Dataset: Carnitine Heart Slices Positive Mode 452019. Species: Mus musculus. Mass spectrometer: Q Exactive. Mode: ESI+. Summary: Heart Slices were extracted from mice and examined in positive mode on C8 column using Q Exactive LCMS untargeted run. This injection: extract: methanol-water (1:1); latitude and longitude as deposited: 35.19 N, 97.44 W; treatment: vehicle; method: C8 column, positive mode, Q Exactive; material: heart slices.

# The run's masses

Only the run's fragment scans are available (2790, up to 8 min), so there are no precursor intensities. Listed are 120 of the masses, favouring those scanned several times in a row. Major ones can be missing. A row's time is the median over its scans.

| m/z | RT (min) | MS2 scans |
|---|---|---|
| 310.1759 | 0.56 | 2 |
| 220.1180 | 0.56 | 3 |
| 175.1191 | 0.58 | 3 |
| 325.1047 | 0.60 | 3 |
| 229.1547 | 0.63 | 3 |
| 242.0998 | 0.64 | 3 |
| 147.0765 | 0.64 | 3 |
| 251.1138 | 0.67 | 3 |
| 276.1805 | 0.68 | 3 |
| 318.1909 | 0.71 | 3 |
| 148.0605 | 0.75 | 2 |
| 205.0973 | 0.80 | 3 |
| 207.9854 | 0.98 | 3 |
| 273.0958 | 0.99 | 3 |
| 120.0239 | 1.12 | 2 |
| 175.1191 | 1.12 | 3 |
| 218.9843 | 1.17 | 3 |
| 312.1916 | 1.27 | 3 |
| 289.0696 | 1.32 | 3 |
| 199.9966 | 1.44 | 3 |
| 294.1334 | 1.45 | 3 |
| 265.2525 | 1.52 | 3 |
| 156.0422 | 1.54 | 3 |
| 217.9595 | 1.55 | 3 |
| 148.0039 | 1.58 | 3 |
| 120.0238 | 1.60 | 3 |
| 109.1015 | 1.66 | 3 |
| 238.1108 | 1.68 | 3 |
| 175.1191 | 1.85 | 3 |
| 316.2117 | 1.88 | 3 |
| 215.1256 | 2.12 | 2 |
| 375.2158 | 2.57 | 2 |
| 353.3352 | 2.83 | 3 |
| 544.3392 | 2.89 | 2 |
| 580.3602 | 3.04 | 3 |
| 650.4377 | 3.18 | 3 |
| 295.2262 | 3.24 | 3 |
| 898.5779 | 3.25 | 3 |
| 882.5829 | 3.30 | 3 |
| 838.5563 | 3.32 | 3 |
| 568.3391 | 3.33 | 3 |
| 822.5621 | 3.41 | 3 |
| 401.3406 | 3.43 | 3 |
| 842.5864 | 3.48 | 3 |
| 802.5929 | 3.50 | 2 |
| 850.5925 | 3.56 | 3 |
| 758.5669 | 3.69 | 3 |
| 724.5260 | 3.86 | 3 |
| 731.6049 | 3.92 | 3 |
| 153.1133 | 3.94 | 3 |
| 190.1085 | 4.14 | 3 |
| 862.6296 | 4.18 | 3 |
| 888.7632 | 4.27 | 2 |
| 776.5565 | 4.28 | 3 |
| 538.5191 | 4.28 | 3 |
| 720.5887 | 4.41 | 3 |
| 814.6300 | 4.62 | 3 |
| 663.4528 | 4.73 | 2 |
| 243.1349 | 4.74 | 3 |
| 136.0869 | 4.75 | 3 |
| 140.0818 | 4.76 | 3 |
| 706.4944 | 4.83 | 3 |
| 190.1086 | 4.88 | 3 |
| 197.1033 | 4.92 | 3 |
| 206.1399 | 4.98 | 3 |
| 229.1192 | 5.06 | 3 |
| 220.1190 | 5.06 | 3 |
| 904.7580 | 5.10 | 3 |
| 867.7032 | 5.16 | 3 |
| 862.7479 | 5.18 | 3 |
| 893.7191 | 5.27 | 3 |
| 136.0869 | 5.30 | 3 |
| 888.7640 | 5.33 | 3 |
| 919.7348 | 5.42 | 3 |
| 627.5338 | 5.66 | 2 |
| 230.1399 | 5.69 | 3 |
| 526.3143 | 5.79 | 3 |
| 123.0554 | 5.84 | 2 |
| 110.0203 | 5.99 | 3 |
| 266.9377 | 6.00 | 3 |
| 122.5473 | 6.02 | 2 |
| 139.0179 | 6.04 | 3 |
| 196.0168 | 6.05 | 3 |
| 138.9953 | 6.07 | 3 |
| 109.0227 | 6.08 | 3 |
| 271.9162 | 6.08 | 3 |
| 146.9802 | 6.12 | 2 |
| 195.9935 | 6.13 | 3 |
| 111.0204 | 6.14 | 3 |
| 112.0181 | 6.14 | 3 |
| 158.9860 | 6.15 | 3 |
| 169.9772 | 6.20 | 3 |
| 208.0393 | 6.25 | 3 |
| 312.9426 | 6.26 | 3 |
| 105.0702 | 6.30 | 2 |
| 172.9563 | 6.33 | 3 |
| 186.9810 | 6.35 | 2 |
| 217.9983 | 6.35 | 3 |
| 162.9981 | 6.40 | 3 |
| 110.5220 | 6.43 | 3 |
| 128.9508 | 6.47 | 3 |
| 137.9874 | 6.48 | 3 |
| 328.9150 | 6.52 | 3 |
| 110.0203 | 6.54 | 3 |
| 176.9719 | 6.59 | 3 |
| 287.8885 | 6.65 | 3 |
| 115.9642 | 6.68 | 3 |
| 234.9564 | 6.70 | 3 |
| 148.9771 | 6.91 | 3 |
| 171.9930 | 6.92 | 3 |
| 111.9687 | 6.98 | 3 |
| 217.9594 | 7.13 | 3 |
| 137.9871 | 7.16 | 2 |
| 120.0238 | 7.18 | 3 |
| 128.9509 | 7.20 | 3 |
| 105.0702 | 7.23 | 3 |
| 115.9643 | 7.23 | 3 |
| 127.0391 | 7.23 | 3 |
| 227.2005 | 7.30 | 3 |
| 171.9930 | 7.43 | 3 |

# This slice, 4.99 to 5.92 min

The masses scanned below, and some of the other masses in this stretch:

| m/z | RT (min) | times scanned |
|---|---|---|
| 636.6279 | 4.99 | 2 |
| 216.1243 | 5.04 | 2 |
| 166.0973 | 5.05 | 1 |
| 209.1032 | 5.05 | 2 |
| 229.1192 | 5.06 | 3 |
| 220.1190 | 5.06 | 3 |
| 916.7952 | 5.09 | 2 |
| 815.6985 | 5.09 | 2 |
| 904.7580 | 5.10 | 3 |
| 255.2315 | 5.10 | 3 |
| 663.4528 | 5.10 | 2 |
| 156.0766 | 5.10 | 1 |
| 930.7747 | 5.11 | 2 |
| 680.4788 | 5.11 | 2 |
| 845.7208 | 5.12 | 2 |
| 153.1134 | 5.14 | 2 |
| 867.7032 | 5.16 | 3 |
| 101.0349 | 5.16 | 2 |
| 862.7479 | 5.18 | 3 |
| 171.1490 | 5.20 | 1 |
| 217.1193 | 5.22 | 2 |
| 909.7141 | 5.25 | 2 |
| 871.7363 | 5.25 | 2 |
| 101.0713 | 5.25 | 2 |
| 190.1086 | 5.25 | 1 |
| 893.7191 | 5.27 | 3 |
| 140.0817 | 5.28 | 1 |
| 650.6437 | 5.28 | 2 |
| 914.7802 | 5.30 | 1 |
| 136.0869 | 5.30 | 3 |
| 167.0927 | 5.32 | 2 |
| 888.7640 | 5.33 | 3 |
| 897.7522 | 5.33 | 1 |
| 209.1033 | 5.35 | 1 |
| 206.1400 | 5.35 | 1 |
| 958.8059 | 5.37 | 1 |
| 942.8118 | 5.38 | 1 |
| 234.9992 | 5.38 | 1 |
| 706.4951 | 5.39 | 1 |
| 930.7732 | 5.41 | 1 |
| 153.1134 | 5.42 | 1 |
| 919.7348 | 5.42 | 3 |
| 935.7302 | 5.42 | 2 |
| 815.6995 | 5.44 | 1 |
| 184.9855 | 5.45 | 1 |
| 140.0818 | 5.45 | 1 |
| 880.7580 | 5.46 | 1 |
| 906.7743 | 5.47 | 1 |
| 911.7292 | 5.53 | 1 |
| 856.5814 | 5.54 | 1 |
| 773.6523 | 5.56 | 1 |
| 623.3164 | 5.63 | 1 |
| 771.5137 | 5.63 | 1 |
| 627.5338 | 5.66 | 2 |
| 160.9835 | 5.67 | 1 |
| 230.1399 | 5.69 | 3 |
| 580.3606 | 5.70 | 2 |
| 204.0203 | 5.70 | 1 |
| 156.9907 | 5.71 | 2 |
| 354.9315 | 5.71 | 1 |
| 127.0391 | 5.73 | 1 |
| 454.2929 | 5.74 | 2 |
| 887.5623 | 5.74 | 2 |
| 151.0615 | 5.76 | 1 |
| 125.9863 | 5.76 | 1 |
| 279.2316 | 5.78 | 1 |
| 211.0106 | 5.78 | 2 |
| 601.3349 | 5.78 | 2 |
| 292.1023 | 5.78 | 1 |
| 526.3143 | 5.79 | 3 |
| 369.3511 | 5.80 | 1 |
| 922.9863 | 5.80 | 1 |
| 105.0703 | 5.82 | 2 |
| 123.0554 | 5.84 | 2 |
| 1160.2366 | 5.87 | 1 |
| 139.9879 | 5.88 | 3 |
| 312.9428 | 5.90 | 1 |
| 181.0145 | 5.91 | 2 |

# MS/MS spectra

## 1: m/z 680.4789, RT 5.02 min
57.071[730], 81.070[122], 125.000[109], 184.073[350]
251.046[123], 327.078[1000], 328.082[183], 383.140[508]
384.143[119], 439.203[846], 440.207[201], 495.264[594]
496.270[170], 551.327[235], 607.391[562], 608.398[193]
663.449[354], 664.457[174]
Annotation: Likely Tris(2,4-di-tert-butylphenyl)phosphate, CC(C)(C)c1ccc(OP(=O)(Oc2ccc(C(C)(C)C)cc2C(C)(C)C)Oc2ccc(C(C)(C)C)cc2C(C)(C)C)c(C(C)(C)C)c1 (C42H63O4P, [M+NH4]+). Class: Organic phosphoric acids and derivatives.
Peak formulas, by exact mass:
  m/z 607.391 C38H56O4P+ (loss of C4H11N)
  m/z 439.203 C26H32O4P+
  m/z 327.078 C18H16O4P+
  m/z 125.000 C2H6O4P+
  m/z 81.070 C6H9+
  m/z 57.071 C4H9+ (piece *C(C)(C)C)
Structure candidates for C42H63O4P [M+NH4]+, most likely first:
  Tris(2,4-di-tert-butylphenyl)phosphate, CC(C)(C)c1ccc(OP(=O)(Oc2ccc(C(C)(C)C)cc2C(C)(C)C)Oc2ccc(C(C)(C)C)cc2C(C)(C)C)c(C(C)(C)C)c1, p=0.72
  not listed, p=0.28

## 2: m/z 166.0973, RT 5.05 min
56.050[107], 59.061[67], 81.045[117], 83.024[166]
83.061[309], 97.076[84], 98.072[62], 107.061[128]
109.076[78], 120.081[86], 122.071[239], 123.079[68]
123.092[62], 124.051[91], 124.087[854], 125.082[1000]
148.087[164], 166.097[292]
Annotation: Ion formula probably C8H12N3O+.
Peak formulas, by exact mass:
  m/z 166.097 C8H12N3O+ precursor
  m/z 148.087 C8H10N3+ (loss of H2O)
  m/z 124.087 C6H10N3+ (loss of C2H2O)
  m/z 124.051 C5H6N3O+ (loss of C3H6)
  m/z 123.092 C7H11N2+ (loss of HNCO)
  m/z 122.071 C6H8N3+ (loss of C2H4O)
  m/z 109.076 C6H9N2+ (loss of C2H3NO)
  m/z 107.061 C6H7N2+ (loss of C2H5NO)
  m/z 98.072 C4H8N3+ (loss of C4H4O)
  m/z 97.076 C5H9N2+ (loss of C3H3NO)
  m/z 83.061 C4H7N2+ (loss of C4H5NO)
  m/z 83.024 C3H3N2O+ (loss of C5H9N)
  m/z 81.045 C4H5N2+ (loss of C4H7NO)
  m/z 59.061 C2H7N2+ (loss of C6H5NO)
  m/z 56.050 C3H6N+ (loss of C5H6N2O)

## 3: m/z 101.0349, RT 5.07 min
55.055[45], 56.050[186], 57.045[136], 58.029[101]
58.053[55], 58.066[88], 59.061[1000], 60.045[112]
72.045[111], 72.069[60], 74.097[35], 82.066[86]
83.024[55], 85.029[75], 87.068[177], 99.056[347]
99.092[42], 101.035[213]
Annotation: Ion C3H5N2O2+, likely [M+H]+ of C3H4N2O2; structure open. Much of the strong signal is not assigned to this ion.

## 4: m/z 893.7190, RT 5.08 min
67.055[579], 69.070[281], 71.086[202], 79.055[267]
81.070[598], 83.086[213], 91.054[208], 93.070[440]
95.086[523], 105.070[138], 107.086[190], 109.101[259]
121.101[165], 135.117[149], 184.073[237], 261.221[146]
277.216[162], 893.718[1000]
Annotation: Fragments with one fitting formula: 135.117 C10H15+, 121.101 C9H13+, 109.101 C8H13+, 107.086 C8H11+, 105.070 C8H9+, 95.086 C7H11+, 93.070 C7H9+, 91.054 C7H7+, 83.086 C6H11+, 81.070 C6H9+, 79.055 C6H7+, 71.086 C5H11+, 69.070 C5H9+, 67.055 C5H7+. Possible markers: 91.054 (benzyl or tropylium). Formula: undetermined. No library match.

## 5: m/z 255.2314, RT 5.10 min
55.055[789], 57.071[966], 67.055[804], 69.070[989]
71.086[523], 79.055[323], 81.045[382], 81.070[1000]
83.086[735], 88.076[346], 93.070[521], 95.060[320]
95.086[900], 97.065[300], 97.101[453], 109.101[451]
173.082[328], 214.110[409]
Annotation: Ion C16H31O2+, likely [M+H]+ of C16H30O2; structure open.
Peak formulas, by exact mass:
  m/z 109.101 C8H13+ (loss of C8H18O2)
  m/z 97.101 C7H13+ (loss of C9H18O2)
  m/z 97.065 C6H9O+ (loss of C10H22O)
  m/z 95.086 C7H11+ (loss of C9H20O2)
  m/z 93.070 C7H9+
  m/z 83.086 C6H11+ (loss of C10H20O2)
  m/z 81.070 C6H9+ (loss of C10H22O2)
  m/z 79.055 C6H7+
  m/z 71.086 C5H11+ (loss of C11H20O2)
  m/z 69.070 C5H9+ (loss of C11H22O2)
  m/z 67.055 C5H7+ (loss of C11H24O2)
  m/z 57.071 C4H9+ (loss of C12H22O2)
  m/z 55.055 C4H7+

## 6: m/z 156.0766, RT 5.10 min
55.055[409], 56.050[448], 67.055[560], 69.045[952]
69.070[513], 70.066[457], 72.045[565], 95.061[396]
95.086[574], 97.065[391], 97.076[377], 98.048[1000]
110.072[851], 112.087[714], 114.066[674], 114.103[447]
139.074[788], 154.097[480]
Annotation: Ion C6H10N3O2+, likely [M+H]+ of C6H9N3O2; structure open.
Peak formulas, by exact mass:
  m/z 139.074 C6H9N3O+•
  m/z 114.066 C4H8N3O+ (loss of C2H2O)
  m/z 112.087 C5H10N3+ (loss of CO2)
  m/z 110.072 C5H8N3+ (loss of CH2O2)
  m/z 97.076 C5H9N2+ (loss of CHNO2)
  m/z 95.061 C5H7N2+ (loss of CH3NO2)
  m/z 72.045 C3H6NO+ (loss of C3H4N2O)
  m/z 70.066 C4H8N+ (loss of C2H2N2O2)
  m/z 69.070 C5H9+ (loss of CHN3O2)
  m/z 69.045 C3H5N2+ (loss of C3H5NO2)
  m/z 67.055 C5H7+ (loss of CH3N3O2)
  m/z 56.050 C3H6N+ (loss of C3H4N2O2)
  m/z 55.055 C4H7+ (loss of C2H3N3O2)

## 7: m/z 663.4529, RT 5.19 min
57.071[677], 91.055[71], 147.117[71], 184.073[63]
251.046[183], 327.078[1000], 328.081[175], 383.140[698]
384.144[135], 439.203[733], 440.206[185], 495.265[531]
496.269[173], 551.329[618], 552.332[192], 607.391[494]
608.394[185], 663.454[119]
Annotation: Elutes with scan 1, and the two masses fit one molecule, C42H63O4P, as [M+NH4]+ there and [M+H]+ here. Formula C42H63O4P, ion [M+H]+. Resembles Tris(2,4-di-tert-butylphenyl)phosphate (C(C)(C)(C)c1cc(C(C)(C)C)ccc1OP(=O)(Oc1ccc(C(C)(C)C)cc1C(C)(C)C)Oc1ccc(C(C)(C)C)cc1C(C)(C)C) but not peak for peak; possibly an isomer. Belongs to Organic acids and derivatives / Organic phosphoric acids and derivatives.
Peak formulas, by exact mass:
  m/z 663.454 C42H64O4P+ precursor
  m/z 607.391 C38H56O4P+ (loss of C4H8)
  m/z 551.329 C34H48O4P+ (loss of C8H16)
  m/z 495.265 C30H40O4P+ (loss of C12H24)
  m/z 439.203 C26H32O4P+
  m/z 383.140 C22H24O4P+
  m/z 327.078 C18H16O4P+

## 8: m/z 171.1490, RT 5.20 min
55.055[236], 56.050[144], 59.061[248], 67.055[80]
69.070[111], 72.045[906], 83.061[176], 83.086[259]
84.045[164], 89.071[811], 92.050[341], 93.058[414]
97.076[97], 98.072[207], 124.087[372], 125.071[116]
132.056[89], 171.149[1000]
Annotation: Ion C9H19N2O+, likely [M+H]+ of C9H18N2O; structure open.
Peak formulas, by exact mass:
  m/z 171.149 C9H19N2O+ precursor
  m/z 97.076 C5H9N2+ (loss of C4H10O)
  m/z 93.058 C6H7N+•
  m/z 92.050 C6H6N+
  m/z 89.071 C3H9N2O+ (loss of C6H10)
  m/z 84.045 C4H6NO+ (loss of C5H13N)
  m/z 83.086 C6H11+ (loss of C3H8N2O)
  m/z 83.061 C4H7N2+ (loss of C5H12O)
  m/z 72.045 C3H6NO+ (loss of C6H13N)
  m/z 69.070 C5H9+ (loss of C4H10N2O)
  m/z 67.055 C5H7+ (loss of C4H12N2O)
  m/z 59.061 C2H7N2+ (loss of C7H12O)
  m/z 56.050 C3H6N+ (loss of C6H13NO)
  m/z 55.055 C4H7+ (loss of C5H12N2O)
Structure candidates for C9H18N2O [M+H]+, most likely first:
  3-Cyclohexyl-1,1-dimethylurea, CN(C)C(=O)NC1CCCCC1, p=0.34
  not listed, p=0.66

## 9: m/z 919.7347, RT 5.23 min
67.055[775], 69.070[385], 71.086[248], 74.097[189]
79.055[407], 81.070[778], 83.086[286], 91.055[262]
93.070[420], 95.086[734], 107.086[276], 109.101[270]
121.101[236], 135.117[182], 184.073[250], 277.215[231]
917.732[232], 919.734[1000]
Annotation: Fragments with one fitting formula: 135.117 C10H15+, 121.101 C9H13+, 109.101 C8H13+, 107.086 C8H11+, 95.086 C7H11+, 93.070 C7H9+, 91.055 C7H7+, 83.086 C6H11+, 81.070 C6H9+, 79.055 C6H7+, 74.097 C4H12N+, 71.086 C5H11+, 69.070 C5H9+, 67.055 C5H7+. Possible markers: 91.055 (benzyl or tropylium). Formula: undetermined. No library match.

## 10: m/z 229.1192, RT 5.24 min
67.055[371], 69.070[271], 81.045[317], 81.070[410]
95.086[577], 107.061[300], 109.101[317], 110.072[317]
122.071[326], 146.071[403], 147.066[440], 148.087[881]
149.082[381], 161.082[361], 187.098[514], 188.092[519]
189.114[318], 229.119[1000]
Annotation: Ion formula probably C13H18NaO2+. This ion alone may not settle the call.

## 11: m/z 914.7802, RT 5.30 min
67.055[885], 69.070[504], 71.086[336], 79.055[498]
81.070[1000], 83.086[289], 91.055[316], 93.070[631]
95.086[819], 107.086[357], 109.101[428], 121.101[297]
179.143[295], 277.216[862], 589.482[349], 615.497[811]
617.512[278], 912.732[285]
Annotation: Ion formula probably C57H104NO7+.
Peak formulas, by exact mass:
  m/z 615.497 C39H67O5+
  m/z 589.482 C37H65O5+
  m/z 179.143 C12H19O+
  m/z 121.101 C9H13+
  m/z 109.101 C8H13+
  m/z 107.086 C8H11+
  m/z 95.086 C7H11+
  m/z 93.070 C7H9+
  m/z 91.055 C7H7+
  m/z 83.086 C6H11+
  m/z 81.070 C6H9+
  m/z 79.055 C6H7+
  m/z 71.086 C5H11+
  m/z 69.070 C5H9+
  m/z 67.055 C5H7+

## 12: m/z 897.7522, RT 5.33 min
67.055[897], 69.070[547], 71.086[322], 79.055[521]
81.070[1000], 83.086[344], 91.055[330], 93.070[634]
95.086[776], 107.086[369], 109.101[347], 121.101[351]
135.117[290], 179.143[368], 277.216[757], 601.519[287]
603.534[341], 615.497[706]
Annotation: Ion formula probably C55H102NaO7+. This ion alone may not settle the call.
Peak formulas, by exact mass:
  m/z 615.497 C37H68NaO5+
  m/z 179.143 C12H19O+
  m/z 135.117 C10H15+
  m/z 121.101 C9H13+
  m/z 109.101 C8H13+
  m/z 107.086 C8H11+
  m/z 95.086 C7H11+
  m/z 93.070 C7H9+
  m/z 91.055 C7H7+
  m/z 83.086 C6H11+
  m/z 81.070 C6H9+
  m/z 79.055 C6H7+
  m/z 71.086 C5H11+
  m/z 69.070 C5H9+
  m/z 67.055 C5H7+

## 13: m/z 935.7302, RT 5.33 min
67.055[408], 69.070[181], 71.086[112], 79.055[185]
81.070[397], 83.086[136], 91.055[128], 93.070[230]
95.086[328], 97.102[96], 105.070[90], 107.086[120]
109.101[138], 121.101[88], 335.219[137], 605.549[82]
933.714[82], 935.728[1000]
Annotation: Fragments with one fitting formula: 121.101 C9H13+, 109.101 C8H13+, 107.086 C8H11+, 105.070 C8H9+, 97.102 C7H13+, 95.086 C7H11+, 93.070 C7H9+, 91.055 C7H7+, 83.086 C6H11+, 81.070 C6H9+, 79.055 C6H7+, 71.086 C5H11+, 69.070 C5H9+, 67.055 C5H7+. Possible markers: 91.055 (benzyl or tropylium). Formula: undetermined. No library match.

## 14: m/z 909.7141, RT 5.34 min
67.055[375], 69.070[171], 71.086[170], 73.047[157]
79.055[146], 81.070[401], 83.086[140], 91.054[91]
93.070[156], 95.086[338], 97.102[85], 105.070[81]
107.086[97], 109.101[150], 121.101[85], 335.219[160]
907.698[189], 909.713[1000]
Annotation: Ion formula probably C55H98NaO8+.
Peak formulas, by exact mass:
  m/z 909.713 C55H98NaO8+ precursor
  m/z 335.219 C18H32NaO4+
  m/z 121.101 C9H13+
  m/z 109.101 C8H13+
  m/z 107.086 C8H11+
  m/z 105.070 C8H9+
  m/z 97.102 C7H13+
  m/z 95.086 C7H11+
  m/z 93.070 C7H9+
  m/z 91.054 C7H7+
  m/z 83.086 C6H11+
  m/z 81.070 C6H9+
  m/z 79.055 C6H7+
  m/z 71.086 C5H11+
  m/z 69.070 C5H9+
  m/z 67.055 C5H7+

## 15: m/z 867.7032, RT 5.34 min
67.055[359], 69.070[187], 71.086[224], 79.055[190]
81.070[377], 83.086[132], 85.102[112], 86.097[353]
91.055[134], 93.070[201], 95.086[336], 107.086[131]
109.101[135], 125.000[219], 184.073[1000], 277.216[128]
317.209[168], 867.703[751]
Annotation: Fragments with one fitting formula: 109.101 C8H13+, 107.086 C8H11+, 95.086 C7H11+, 93.070 C7H9+, 91.055 C7H7+, 86.097 C5H12N+, 85.102 C6H13+, 83.086 C6H11+, 81.070 C6H9+, 79.055 C6H7+, 71.086 C5H11+, 69.070 C5H9+, 67.055 C5H7+. Formula: undetermined. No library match.

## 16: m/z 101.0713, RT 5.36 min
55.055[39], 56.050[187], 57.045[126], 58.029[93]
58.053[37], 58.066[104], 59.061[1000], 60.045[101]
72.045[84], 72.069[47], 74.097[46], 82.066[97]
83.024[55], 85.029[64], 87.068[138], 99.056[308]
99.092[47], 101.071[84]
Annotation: Ion C4H9N2O+, likely [M+H]+ of C4H8N2O; structure open.
Peak formulas, by exact mass:
  m/z 101.071 C4H9N2O+ precursor
  m/z 72.045 C3H6NO+ (loss of CH3N)
  m/z 60.045 C2H6NO+ (loss of C2H3N)
  m/z 59.061 C2H7N2+ (loss of C2H2O)
  m/z 58.066 C3H8N+ (loss of HNCO)
  m/z 58.029 C2H4NO+ (loss of C2H5N)
  m/z 57.045 C2H5N2+ (loss of C2H4O)
  m/z 56.050 C3H6N+ (loss of CH3NO)

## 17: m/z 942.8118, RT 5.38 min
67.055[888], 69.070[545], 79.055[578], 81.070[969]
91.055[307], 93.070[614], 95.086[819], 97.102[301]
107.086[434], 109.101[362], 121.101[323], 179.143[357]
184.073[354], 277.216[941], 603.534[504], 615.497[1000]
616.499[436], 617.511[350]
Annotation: Fragments with one fitting formula: 121.101 C9H13+, 109.101 C8H13+, 107.086 C8H11+, 97.102 C7H13+, 95.086 C7H11+, 93.070 C7H9+, 91.055 C7H7+, 81.070 C6H9+, 79.055 C6H7+, 69.070 C5H9+, 67.055 C5H7+. Possible markers: 91.055 (benzyl or tropylium). Formula: undetermined. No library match.

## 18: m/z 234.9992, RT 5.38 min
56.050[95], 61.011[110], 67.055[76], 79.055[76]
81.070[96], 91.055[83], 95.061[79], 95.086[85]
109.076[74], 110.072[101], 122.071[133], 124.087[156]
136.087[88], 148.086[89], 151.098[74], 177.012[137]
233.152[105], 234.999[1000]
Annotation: Ion formula probably C10H7N2OS2+. This spectrum alone may not be enough to confirm it.

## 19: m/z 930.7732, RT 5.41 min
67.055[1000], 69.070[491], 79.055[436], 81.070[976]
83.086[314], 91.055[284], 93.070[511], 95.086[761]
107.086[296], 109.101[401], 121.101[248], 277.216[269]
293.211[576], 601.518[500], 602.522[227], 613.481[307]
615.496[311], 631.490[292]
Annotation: Ion formula probably C57H104NO8+.
Peak formulas, by exact mass:
  m/z 601.518 C39H69O4+
  m/z 293.211 C18H29O3+
  m/z 277.216 C18H29O2+
  m/z 121.101 C9H13+
  m/z 109.101 C8H13+
  m/z 107.086 C8H11+
  m/z 95.086 C7H11+
  m/z 93.070 C7H9+
  m/z 91.055 C7H7+
  m/z 83.086 C6H11+
  m/z 81.070 C6H9+
  m/z 79.055 C6H7+
  m/z 69.070 C5H9+
  m/z 67.055 C5H7+

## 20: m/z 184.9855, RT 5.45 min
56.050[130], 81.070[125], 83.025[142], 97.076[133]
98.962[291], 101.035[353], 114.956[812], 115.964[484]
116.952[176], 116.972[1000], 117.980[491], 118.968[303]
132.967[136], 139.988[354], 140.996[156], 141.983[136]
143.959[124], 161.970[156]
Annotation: Likely inorganic or metal-containing ion.

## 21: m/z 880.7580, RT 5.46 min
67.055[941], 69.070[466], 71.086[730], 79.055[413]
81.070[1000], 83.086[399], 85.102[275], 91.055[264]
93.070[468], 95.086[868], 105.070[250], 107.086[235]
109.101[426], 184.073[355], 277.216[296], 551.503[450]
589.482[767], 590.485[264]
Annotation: Fragments with one fitting formula: 109.101 C8H13+, 107.086 C8H11+, 105.070 C8H9+, 95.086 C7H11+, 93.070 C7H9+, 91.055 C7H7+, 85.102 C6H13+, 83.086 C6H11+, 81.070 C6H9+, 79.055 C6H7+, 71.086 C5H11+, 69.070 C5H9+, 67.055 C5H7+. Possible markers: 91.055 (benzyl or tropylium). Formula: undetermined. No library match.

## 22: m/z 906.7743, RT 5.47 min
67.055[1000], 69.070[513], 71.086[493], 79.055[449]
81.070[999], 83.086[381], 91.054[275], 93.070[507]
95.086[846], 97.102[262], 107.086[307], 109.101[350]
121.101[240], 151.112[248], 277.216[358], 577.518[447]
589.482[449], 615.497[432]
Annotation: Ion formula probably C55H104NO8+.
Peak formulas, by exact mass:
  m/z 589.482 C37H65O5+
  m/z 577.518 C37H69O4+
  m/z 277.216 C18H29O2+
  m/z 151.112 C10H15O+
  m/z 121.101 C9H13+
  m/z 109.101 C8H13+
  m/z 107.086 C8H11+
  m/z 97.102 C7H13+
  m/z 95.086 C7H11+
  m/z 93.070 C7H9+
  m/z 91.054 C7H7+
  m/z 83.086 C6H11+
  m/z 81.070 C6H9+
  m/z 79.055 C6H7+
  m/z 71.086 C5H11+
  m/z 69.070 C5H9+
  m/z 67.055 C5H7+

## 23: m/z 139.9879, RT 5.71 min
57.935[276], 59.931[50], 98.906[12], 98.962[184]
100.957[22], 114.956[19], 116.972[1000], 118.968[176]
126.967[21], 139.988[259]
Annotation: Likely inorganic or metal-containing ion.

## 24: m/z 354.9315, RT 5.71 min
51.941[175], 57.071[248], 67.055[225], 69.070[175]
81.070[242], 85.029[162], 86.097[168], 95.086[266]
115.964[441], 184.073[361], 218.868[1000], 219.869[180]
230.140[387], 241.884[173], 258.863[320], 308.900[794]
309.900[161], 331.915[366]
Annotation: Likely inorganic or metal-containing ion.

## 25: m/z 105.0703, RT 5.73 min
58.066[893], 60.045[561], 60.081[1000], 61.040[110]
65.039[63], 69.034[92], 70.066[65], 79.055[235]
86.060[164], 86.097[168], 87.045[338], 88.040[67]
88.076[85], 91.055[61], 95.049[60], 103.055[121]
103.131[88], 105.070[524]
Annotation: Fragments with one fitting formula: 103.055 C8H7+, 91.055 C7H7+, 79.055 C6H7+, 65.039 C5H5+. Formula: undetermined. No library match.

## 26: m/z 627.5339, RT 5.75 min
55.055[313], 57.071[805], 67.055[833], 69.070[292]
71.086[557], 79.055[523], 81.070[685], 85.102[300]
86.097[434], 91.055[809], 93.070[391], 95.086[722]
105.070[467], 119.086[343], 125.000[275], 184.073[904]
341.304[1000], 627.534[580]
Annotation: Fragments with one fitting formula: 119.086 C9H11+, 105.070 C8H9+, 95.086 C7H11+, 93.070 C7H9+, 91.055 C7H7+, 86.097 C5H12N+, 85.102 C6H13+, 81.070 C6H9+, 79.055 C6H7+, 71.086 C5H11+, 69.070 C5H9+, 67.055 C5H7+, 57.071 C4H9+, 55.055 C4H7+. Possible markers: 91.055 (benzyl or tropylium). Formula: undetermined. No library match.

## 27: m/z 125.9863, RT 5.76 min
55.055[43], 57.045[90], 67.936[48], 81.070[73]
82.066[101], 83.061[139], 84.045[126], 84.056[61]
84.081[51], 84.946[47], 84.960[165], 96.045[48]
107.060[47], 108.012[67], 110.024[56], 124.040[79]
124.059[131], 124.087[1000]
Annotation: Formula: undetermined. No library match.

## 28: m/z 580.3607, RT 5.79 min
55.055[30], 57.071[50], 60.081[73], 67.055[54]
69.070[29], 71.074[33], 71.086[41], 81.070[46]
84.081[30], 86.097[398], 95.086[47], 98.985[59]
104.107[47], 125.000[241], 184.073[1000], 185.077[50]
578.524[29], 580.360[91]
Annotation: Ion C28H55NO9P+, likely [M+H]+ of C28H54NO9P; structure open. Class: Glycerophospholipids.
Peak formulas, by exact mass:
  m/z 580.360 C28H55NO9P+ precursor
  m/z 184.073 C5H15NO4P+
  m/z 125.000 C2H6O4P+
  m/z 104.107 C5H14NO+
  m/z 98.985 H4O4P+
  m/z 95.086 C7H11+
  m/z 86.097 C5H12N+
  m/z 81.070 C6H9+
  m/z 71.086 C5H11+
  m/z 67.055 C5H7+
  m/z 60.081 C3H10N+
  m/z 57.071 C4H9+

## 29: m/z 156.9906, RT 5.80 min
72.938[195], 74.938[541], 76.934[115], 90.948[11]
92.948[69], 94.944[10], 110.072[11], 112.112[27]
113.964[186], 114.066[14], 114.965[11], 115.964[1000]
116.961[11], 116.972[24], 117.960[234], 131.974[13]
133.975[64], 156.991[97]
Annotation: Likely inorganic or metal-containing ion.

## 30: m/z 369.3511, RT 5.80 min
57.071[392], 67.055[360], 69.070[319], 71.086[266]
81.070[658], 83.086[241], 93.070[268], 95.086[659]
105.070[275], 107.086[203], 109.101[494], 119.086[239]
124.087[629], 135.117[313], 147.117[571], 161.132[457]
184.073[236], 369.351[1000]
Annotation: Fragments with one fitting formula: 161.132 C12H17+, 147.117 C11H15+, 135.117 C10H15+, 124.087 C6H10N3+, 119.086 C9H11+, 109.101 C8H13+, 107.086 C8H11+, 105.070 C8H9+, 95.086 C7H11+, 93.070 C7H9+, 83.086 C6H11+, 81.070 C6H9+, 71.086 C5H11+, 69.070 C5H9+, 67.055 C5H7+, 57.071 C4H9+. Formula: undetermined. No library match.

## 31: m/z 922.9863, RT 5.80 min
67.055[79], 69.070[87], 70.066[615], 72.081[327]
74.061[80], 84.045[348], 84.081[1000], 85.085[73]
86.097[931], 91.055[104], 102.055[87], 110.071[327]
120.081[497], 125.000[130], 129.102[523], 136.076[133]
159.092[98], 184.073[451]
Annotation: Fragments with one fitting formula: 159.092 C10H11N2+, 120.081 C8H10N+, 110.071 C5H8N3+, 102.055 C4H8NO2+, 91.055 C7H7+, 86.097 C5H12N+, 84.081 C5H10N+, 84.045 C4H6NO+, 74.061 C3H8NO+, 72.081 C4H10N+, 70.066 C4H8N+, 69.070 C5H9+, 67.055 C5H7+. Possible markers: 120.081 (phenylalanine immonium), 110.071 (histidine immonium), 84.081 (lysine or pipecolate immonium). Formula: undetermined. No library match.

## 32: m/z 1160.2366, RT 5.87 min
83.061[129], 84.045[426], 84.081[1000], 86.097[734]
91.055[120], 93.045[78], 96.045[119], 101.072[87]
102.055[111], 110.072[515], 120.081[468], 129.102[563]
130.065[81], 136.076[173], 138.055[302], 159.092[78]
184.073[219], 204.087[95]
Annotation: Fragments with one fitting formula: 159.092 C10H11N2+, 130.065 C9H8N+, 120.081 C8H10N+, 110.072 C5H8N3+, 102.055 C4H8NO2+, 101.072 C4H9N2O+, 96.045 C5H6NO+, 93.045 C5H5N2+, 91.055 C7H7+, 86.097 C5H12N+, 84.081 C5H10N+, 84.045 C4H6NO+, 83.061 C4H7N2+. Possible markers: 120.081 (phenylalanine immonium), 110.072 (histidine immonium), 84.081 (lysine or pipecolate immonium). Formula: undetermined. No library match.

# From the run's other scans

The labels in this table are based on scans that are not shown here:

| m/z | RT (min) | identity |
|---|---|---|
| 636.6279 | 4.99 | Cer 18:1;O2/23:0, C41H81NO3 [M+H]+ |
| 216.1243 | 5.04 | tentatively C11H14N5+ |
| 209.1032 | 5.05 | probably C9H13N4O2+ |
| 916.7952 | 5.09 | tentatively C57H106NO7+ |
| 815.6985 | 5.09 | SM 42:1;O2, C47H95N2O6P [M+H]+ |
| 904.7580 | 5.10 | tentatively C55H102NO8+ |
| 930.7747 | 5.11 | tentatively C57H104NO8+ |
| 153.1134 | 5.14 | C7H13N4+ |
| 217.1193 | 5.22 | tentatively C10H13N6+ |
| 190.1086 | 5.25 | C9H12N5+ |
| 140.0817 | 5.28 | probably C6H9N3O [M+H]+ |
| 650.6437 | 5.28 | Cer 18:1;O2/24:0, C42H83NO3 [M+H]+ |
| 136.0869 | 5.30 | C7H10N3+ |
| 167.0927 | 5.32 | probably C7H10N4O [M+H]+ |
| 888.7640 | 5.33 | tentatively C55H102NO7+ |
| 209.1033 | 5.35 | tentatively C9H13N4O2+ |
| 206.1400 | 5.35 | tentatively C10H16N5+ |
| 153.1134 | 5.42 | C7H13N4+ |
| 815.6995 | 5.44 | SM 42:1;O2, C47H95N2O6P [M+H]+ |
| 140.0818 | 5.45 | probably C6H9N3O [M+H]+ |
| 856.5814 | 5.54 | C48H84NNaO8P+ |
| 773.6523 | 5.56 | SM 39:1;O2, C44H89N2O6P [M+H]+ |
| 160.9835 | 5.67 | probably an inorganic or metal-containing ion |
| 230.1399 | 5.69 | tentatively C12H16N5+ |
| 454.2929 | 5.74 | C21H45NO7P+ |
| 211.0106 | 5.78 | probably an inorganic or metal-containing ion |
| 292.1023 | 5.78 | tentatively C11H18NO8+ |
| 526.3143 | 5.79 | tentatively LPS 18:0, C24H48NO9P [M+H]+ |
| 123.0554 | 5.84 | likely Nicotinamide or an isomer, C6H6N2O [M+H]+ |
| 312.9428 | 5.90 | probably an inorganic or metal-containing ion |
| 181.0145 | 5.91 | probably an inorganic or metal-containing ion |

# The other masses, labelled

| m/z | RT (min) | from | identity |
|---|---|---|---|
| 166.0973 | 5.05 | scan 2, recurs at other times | tentatively C8H12N3O+ (perhaps background, or a peak's tail) |
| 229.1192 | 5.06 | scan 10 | tentatively C13H18NaO2+ |
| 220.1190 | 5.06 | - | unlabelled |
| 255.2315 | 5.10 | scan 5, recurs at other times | probably C16H30O2 [M+H]+ (perhaps background, or a peak's tail) |
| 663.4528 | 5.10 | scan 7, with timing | probably [M+H]+ of the molecule that gives 680.4788 (likely Tris(2,4-di-tert-butylphenyl)phosphate), usually a lab contaminant |
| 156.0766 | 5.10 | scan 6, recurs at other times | probably C6H9N3O2 [M+H]+ (perhaps background, or a peak's tail) |
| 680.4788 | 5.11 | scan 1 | likely Tris(2,4-di-tert-butylphenyl)phosphate, C42H63O4P [M+NH4]+, usually a lab contaminant |
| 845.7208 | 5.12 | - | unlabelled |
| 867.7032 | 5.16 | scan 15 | unlabelled |
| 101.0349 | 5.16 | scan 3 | probably C3H4N2O2 [M+H]+ (the spectrum may be mixed) |
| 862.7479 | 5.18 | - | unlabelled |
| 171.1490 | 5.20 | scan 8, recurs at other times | probably C9H18N2O [M+H]+ (perhaps background, or a peak's tail) |
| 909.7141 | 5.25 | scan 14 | tentatively C55H98NaO8+ |
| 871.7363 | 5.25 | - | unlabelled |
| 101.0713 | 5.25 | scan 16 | probably C4H8N2O [M+H]+ |
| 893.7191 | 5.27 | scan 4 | unlabelled |
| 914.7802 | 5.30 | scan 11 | tentatively C57H104NO7+ |
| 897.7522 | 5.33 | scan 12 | tentatively C55H102NaO7+ |
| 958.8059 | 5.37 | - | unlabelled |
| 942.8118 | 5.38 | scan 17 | unlabelled |
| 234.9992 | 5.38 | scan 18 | tentatively C10H7N2OS2+ |
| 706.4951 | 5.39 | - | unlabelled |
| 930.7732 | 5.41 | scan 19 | tentatively C57H104NO8+ |
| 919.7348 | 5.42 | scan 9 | unlabelled |
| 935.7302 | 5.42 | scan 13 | unlabelled |
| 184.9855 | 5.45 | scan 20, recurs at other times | probably an inorganic or metal-containing ion (perhaps background, or a peak's tail) |
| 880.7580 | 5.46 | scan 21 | unlabelled |
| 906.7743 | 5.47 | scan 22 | tentatively C55H104NO8+ |
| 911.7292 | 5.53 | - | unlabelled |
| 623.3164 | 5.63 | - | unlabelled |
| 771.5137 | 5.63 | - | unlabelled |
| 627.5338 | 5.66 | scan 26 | unlabelled |
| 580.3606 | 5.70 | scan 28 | probably C28H54NO9P [M+H]+ |
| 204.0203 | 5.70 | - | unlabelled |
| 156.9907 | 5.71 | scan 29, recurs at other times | probably an inorganic or metal-containing ion (perhaps background, or a peak's tail) |
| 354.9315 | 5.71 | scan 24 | probably an inorganic or metal-containing ion |
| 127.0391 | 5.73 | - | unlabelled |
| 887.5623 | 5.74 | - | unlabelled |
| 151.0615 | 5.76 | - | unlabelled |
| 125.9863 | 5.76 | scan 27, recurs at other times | unlabelled (perhaps background, or a peak's tail) |
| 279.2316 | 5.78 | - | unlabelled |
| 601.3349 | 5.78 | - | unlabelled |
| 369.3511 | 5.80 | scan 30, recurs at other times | unlabelled (perhaps background, or a peak's tail) |
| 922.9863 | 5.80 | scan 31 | unlabelled |
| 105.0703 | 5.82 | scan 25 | unlabelled |
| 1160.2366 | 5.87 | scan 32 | unlabelled |
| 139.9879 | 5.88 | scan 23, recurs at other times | probably an inorganic or metal-containing ion (perhaps background, or a peak's tail) |

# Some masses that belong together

- At 5.11 min, 2 masses probably come from one molecule, likely Tris(2,4-di-tert-butylphenyl)phosphate (C42H63O4P), usually a lab contaminant: 680.4788 [M+NH4]+ and 663.4528 [M+H]+.